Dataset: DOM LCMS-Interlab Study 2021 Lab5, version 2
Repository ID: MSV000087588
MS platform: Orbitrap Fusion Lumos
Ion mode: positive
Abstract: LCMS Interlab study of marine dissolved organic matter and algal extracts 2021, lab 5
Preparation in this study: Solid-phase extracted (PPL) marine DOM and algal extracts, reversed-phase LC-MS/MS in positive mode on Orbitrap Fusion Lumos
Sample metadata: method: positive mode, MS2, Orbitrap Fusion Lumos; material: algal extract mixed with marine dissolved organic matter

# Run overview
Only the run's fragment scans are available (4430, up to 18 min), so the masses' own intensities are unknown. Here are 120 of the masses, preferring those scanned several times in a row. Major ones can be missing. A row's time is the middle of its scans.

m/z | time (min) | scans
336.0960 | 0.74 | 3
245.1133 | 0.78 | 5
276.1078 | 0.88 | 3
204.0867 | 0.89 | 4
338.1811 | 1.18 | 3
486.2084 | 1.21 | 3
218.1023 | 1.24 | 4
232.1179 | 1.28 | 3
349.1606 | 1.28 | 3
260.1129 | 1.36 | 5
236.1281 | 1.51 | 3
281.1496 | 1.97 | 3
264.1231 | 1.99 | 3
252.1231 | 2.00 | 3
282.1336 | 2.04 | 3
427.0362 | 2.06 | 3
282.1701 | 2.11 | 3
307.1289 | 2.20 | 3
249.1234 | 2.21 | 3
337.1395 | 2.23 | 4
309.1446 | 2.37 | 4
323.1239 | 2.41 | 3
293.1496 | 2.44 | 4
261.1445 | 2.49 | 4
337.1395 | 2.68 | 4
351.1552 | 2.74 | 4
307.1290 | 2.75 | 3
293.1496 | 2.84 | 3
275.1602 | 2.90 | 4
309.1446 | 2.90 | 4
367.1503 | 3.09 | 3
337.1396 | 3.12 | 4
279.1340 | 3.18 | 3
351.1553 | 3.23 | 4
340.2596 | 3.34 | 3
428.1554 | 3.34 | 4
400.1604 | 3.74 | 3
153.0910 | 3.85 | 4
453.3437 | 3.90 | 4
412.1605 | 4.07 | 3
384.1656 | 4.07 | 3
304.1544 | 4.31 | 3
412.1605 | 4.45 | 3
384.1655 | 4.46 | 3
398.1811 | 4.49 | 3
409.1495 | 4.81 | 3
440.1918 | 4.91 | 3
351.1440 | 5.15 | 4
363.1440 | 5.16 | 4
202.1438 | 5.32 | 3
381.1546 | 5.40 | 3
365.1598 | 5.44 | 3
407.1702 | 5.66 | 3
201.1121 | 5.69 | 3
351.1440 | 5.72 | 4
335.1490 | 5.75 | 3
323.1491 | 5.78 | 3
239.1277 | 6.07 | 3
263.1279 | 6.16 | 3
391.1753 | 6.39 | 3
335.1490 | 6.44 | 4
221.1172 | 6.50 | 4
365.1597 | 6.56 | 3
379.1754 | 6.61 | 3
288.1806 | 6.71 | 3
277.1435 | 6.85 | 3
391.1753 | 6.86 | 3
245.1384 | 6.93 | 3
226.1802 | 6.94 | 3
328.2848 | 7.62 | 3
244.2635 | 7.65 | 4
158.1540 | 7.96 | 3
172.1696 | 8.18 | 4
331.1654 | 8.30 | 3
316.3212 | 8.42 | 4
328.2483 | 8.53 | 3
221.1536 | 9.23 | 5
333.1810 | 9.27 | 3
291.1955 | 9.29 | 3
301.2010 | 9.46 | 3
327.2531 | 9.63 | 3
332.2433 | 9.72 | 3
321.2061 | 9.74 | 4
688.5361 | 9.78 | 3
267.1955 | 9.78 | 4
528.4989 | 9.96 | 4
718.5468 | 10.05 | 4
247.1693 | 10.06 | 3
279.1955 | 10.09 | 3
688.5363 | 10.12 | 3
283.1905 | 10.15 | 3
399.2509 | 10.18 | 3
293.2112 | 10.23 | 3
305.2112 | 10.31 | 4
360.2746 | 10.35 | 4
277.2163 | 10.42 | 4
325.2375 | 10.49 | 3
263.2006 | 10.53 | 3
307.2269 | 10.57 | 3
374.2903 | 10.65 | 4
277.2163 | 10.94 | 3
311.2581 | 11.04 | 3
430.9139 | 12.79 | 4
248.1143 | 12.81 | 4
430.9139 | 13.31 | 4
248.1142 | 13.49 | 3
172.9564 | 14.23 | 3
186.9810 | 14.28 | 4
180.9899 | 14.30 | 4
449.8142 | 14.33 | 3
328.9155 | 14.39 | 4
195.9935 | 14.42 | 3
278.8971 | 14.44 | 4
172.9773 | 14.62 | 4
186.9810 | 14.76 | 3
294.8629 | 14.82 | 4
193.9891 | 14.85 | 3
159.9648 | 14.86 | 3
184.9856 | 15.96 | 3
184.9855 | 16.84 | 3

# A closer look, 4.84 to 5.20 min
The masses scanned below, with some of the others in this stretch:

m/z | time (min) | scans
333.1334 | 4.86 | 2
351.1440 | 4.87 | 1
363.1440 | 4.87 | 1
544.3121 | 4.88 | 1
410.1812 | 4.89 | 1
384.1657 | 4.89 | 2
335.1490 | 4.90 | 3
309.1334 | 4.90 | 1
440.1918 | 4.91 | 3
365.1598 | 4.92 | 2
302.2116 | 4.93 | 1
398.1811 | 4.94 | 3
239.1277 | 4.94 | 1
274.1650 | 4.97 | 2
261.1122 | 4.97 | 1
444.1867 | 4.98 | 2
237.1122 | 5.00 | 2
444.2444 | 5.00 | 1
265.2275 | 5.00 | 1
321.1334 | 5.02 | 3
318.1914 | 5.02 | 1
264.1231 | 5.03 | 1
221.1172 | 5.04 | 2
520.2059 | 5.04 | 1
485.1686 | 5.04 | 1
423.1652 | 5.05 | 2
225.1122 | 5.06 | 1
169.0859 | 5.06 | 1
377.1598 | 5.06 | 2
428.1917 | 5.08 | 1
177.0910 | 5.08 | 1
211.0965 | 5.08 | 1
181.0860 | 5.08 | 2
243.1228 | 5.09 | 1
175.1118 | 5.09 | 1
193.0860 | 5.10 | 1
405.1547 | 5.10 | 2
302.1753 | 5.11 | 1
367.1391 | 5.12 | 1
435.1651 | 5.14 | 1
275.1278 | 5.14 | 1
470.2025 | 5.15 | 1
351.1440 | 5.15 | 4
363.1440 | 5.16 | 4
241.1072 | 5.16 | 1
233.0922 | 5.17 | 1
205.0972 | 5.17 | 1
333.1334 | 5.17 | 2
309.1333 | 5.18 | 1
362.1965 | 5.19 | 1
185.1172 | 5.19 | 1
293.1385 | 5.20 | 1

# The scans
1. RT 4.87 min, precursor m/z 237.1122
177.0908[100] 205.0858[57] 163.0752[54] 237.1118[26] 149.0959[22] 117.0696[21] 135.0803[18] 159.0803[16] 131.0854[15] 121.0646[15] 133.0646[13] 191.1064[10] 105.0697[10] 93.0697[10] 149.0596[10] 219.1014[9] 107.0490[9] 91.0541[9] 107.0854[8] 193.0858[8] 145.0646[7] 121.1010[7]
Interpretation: Ion formula C13H17O4+; adduct and structure open. May be an in-source fragment.

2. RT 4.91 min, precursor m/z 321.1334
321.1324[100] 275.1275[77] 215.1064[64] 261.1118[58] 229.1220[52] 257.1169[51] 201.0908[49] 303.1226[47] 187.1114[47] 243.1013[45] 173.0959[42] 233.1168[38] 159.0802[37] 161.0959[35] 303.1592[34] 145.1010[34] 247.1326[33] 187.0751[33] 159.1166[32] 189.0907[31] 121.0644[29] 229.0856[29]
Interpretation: Ion formula C17H21O6+; adduct and structure open.

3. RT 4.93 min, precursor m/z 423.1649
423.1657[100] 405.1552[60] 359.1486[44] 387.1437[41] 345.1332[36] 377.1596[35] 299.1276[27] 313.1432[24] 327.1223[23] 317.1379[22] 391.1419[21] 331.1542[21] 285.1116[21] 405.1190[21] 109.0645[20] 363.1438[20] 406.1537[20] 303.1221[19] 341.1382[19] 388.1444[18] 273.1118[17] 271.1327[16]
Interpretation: Peaks explained: 387.1437 C21H23O7+, 359.1486 C20H23O6+. C21H27O9+; most likely C21H26O9 as [M+H]+. No structure assigned.

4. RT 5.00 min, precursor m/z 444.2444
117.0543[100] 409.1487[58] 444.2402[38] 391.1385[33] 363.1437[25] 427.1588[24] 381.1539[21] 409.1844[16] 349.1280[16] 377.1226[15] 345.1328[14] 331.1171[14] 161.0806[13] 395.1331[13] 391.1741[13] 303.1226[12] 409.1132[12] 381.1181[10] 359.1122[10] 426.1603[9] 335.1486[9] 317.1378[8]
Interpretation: Tentatively COC(=O)COCCOCCOCCOCCOCCOCCOCC(=O)OC or a related isomer (C18H34O11, [M+NH4]+). Some main peaks are unassigned, so the spectrum may be mixed.

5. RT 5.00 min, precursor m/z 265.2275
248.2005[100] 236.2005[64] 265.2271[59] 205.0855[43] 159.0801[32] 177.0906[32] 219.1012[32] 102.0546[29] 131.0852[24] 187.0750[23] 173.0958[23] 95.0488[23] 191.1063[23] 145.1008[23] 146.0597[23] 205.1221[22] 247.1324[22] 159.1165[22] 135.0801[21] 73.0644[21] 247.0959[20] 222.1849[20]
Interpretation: Ion formula C16H29N2O+; adduct and structure open. A better scan would help confirm this.

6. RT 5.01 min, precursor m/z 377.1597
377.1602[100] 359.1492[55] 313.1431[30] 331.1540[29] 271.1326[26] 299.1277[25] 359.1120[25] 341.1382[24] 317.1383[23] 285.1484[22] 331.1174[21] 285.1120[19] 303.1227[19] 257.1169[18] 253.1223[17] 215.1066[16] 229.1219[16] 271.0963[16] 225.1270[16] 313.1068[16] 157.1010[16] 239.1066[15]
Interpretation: Ion formula C20H25O7+; adduct and structure open.

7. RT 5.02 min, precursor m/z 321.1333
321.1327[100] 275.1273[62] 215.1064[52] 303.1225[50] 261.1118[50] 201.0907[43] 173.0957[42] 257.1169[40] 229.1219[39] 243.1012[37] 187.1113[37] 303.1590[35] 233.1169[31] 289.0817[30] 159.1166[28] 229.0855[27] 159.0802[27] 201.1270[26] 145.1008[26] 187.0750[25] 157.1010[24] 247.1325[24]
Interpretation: Peaks explained: 275.1273 C16H19O4+, 215.1064 C14H15O2+. Ion formula C17H21O6+; adduct and structure open.

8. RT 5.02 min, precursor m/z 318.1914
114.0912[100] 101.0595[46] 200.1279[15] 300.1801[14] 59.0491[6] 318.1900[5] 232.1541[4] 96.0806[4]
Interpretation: C15H28NO6+; most likely C15H27NO6 as [M+H]+. No structure assigned. Likely class: Fatty Acyls.

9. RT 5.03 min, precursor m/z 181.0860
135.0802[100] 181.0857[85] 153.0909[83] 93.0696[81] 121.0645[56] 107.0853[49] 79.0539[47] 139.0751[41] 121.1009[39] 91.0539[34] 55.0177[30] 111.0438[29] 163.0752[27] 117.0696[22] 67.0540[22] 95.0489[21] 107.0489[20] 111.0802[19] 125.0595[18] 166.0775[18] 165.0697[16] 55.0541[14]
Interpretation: Ion formula C10H13O3+; adduct and structure open.

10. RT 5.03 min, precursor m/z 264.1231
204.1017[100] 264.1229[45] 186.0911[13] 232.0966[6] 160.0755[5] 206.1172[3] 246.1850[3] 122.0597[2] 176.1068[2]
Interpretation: Ion formula C14H18NO4+; adduct and structure open.

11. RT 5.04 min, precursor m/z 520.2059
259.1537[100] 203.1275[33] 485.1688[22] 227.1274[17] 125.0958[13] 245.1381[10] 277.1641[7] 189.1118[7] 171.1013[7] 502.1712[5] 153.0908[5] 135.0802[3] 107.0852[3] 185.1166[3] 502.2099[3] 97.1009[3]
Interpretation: C19H38NO13S+; most likely C19H34O13S as [M+NH4]+. No structure assigned. Likely class: Glycerolipids.
Possible structures for C19H34O13S [M+NH4]+ (probability): COC(=O)CCCCCCCC(=O)OCC(O)COC1OC(CS(=O)(=O)O)C(O)C(O)C1O (in silico) 15%; COC(=O)CCCCCCCC(=O)OCC(CO)OC1OC(CS(=O)(=O)O)C(O)C(O)C1O (in silico) 3%; something else 82%

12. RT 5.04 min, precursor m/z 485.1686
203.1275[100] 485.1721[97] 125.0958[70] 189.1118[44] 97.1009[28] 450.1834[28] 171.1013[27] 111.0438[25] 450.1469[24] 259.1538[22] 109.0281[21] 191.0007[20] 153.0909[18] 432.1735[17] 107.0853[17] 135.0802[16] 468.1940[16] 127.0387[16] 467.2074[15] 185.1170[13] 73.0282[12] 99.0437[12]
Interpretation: Elutes with scan 11, and the two masses fit one molecule, C19H34O13S, as [M+NH4]+ there and [M+H-H2O]+ here. From this scan alone: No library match. Ranked ion formulas (unconfirmed): C19H33O12S+, score 0.09. Small ions: 171.1013 C9H15O3+, 125.0958 C8H13O+, 111.0438 C6H7O2+, 109.0281 C6H5O2+, 97.1009 C7H13+.

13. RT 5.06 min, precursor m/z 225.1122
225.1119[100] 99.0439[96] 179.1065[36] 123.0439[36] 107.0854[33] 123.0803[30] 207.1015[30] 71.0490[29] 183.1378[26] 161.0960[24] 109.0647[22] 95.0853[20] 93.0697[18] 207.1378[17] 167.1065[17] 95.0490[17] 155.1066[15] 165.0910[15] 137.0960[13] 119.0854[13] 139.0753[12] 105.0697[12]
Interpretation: Assigned product ions: 207.1015 C12H15O3+, 179.1065 C11H15O2+, 123.0803 C8H11O+, 123.0439 C7H7O2+, 107.0854 C8H11+, 99.0439 C5H7O2+. Ion formula C12H17O4+; adduct and structure open.

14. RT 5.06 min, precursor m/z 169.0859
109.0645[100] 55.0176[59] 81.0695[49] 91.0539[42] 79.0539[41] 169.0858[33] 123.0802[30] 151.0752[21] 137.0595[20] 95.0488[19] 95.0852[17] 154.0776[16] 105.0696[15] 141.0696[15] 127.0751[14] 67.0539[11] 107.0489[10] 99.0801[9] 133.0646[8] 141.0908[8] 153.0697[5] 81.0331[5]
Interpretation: Ion formula C9H13O3+; adduct and structure open.

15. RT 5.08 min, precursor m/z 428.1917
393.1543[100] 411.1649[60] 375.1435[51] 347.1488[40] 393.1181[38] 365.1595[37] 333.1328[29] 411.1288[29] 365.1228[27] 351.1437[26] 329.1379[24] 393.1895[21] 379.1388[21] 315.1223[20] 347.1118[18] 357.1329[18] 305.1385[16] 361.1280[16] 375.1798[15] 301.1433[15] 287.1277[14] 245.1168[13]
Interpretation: Ion formula C20H30NO9+; adduct and structure open.

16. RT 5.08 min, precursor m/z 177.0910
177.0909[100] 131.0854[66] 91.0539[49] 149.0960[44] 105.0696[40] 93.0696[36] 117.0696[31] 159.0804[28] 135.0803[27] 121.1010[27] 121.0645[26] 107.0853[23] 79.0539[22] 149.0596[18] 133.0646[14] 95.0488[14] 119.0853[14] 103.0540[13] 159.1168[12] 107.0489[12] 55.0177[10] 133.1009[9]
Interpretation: Fragment formulas: 149.0960 C10H13O+, 131.0854 C10H11+, 91.0539 C7H7+. Ion formula C11H13O2+; adduct and structure open.

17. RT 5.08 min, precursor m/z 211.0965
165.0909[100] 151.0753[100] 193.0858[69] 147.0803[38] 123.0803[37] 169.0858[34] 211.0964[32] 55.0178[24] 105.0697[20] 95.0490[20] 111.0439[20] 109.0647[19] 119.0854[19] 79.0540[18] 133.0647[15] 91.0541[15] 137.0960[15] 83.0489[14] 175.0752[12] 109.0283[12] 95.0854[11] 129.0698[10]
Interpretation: Assigned ions: 193.0858 C11H13O3+, 169.0858 C9H13O3+, 165.0909 C10H13O2+, 151.0753 C9H11O2+, 147.0803 C10H11O+, 123.0803 C8H11O+. Ion formula C11H15O4+; adduct and structure open.

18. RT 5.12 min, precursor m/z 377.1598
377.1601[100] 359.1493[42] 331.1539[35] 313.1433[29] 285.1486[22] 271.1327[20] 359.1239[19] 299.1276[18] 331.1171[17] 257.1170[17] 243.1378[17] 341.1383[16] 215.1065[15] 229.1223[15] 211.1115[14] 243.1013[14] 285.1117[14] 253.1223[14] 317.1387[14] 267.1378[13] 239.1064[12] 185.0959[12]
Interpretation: Assigned ions: 331.1539 C19H23O5+, 313.1433 C19H21O4+. C20H25O7+; most likely C20H24O7 as [M+H]+. No structure assigned.
Possible structures for C20H24O7 [M+H]+ (probability): Ailanthone, C=C1C(O)C2(O)OCC34C(CC5C(C)=CC(=O)C(O)C5(C)C23)OC(=O)CC14 6%; CC1C(=O)OC2CC34C5CC(C(C)(C)C)C36CC(=O)OC6OC4(C(=O)O5)C21 5%; Shinjudilactone, CC1=CC(=O)C(O)C2(C)C1CC1OC(=O)CC3C(C)C4(O)C(=O)OCC13C42 5%; something else 84%

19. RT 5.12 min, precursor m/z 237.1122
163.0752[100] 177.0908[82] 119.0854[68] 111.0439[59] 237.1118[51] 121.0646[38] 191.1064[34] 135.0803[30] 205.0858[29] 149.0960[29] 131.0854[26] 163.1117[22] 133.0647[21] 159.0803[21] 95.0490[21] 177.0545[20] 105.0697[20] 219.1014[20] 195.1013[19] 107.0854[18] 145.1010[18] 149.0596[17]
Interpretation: Fragments: 191.1064 C12H15O2+, 177.0908 C11H13O2+, 163.0752 C10H11O2+, 121.0646 C8H9O+, 119.0854 C9H11+, 111.0439 C6H7O2+. Ion formula C13H17O4+; adduct and structure open.

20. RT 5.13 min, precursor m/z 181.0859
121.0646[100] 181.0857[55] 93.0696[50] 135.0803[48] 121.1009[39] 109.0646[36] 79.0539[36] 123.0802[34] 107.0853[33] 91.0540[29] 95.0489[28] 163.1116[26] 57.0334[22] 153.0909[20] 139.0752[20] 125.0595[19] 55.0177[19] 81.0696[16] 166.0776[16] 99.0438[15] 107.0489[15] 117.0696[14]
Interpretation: Assigned product ions: 135.0803 C9H11O+, 121.0646 C8H9O+, 93.0696 C7H9+. Ion formula C10H13O3+; adduct and structure open.

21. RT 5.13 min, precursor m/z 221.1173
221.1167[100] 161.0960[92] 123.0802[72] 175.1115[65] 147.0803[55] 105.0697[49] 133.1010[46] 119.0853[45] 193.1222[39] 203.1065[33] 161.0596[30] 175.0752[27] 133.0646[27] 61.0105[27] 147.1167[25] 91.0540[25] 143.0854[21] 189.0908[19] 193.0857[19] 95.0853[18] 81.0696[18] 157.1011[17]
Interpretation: Assigned product ions: 161.0960 C11H13O+, 123.0802 C8H11O+. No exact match. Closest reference: artemisinin, CC1CCC2C(C)C(=O)OC3OC4(C)CCC1C32OO4 ([M+H-2H2O]+ 247.1329), shifted by -26.0157 (-C2H2). That gives C13H17O3+. Treat the relationship as a lead only.

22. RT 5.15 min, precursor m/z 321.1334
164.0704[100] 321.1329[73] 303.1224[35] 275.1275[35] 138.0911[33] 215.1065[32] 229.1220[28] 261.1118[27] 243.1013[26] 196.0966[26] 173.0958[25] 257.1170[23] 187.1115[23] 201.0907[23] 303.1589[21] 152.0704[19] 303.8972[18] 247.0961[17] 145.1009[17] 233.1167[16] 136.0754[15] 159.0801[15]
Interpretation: Ion formula C17H21O6+; adduct and structure open.

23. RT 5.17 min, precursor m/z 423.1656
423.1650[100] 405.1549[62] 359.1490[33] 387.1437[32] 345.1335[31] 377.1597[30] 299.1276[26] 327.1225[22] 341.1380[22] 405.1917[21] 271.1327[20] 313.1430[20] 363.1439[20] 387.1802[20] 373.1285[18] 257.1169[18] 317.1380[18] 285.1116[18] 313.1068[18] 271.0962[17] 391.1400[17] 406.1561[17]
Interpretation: C21H27O9+; most likely C21H26O9 as [M+H]+. No structure assigned.

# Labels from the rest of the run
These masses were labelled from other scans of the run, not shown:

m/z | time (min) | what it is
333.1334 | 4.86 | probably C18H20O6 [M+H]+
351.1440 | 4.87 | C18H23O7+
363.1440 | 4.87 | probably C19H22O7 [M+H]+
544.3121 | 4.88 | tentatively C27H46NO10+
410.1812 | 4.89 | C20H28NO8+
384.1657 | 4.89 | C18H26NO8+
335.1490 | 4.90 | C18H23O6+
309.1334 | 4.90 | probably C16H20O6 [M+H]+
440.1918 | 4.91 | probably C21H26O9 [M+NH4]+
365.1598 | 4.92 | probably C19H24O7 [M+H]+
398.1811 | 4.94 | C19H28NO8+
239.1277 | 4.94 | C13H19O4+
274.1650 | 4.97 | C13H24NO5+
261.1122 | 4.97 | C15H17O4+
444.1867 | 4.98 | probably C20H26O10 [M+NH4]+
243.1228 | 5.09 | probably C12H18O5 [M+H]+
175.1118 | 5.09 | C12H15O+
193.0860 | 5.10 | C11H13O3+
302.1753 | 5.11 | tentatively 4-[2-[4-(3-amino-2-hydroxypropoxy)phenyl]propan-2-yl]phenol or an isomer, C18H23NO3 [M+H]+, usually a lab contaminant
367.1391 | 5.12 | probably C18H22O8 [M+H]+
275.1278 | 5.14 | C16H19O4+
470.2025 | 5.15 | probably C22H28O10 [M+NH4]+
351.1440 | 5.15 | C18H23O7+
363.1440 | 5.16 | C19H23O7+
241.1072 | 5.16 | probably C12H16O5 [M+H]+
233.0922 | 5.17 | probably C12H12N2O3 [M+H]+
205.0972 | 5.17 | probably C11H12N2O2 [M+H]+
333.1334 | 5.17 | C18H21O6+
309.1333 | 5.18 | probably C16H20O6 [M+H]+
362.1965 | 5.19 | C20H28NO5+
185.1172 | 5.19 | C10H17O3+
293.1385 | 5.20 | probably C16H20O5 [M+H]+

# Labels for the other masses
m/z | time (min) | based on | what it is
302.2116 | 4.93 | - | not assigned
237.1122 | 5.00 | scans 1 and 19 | C13H17O4+
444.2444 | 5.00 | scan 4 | tentatively COC(=O)COCCOCCOCCOCCOCCOCCOCC(=O)OC or an isomer, C18H34O11 [M+NH4]+ (the spectrum may be mixed), usually a lab contaminant
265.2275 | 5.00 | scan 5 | probably C16H29N2O+
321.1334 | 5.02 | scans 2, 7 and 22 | C17H21O6+
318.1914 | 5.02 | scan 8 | probably C15H27NO6 [M+H]+
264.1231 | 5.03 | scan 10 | C14H18NO4+
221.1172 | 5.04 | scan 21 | C13H17O3+
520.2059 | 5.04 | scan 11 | probably C19H34O13S [M+NH4]+
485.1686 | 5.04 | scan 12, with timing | probably [M+H-H2O]+ of the molecule that gives 520.2059 (C19H34O13S)
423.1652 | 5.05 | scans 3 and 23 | probably C21H26O9 [M+H]+
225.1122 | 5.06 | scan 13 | C12H17O4+
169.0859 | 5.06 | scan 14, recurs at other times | C9H13O3+ (perhaps background, or a peak's tail)
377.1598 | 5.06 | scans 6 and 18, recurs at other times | probably C20H24O7 [M+H]+ (perhaps background, or a peak's tail)
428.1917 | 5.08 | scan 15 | C20H30NO9+
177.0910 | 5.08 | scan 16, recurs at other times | C11H13O2+ (perhaps background, or a peak's tail)
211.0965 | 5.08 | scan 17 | C11H15O4+
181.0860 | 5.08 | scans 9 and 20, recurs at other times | C10H13O3+ (perhaps background, or a peak's tail)
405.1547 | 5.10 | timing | probably [M+H-H2O]+ of the molecule that gives 423.1652 (C21H26O9)
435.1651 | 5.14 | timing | probably [M+H-H2O]+ of the molecule that gives 470.2025 (C22H28O10)

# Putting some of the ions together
- At 5.04 min, 2 masses probably come from one molecule, C19H34O13S: 520.2059 [M+NH4]+ and 485.1686 [M+H-H2O]+.
- At 5.05 min, 2 masses probably come from one molecule, C21H26O9: 423.1652 [M+H]+ and 405.1547 [M+H-H2O]+.
- At 5.15 min, 2 masses probably come from one molecule, C22H28O10: 470.2025 [M+NH4]+ and 435.1651 [M+H-H2O]+.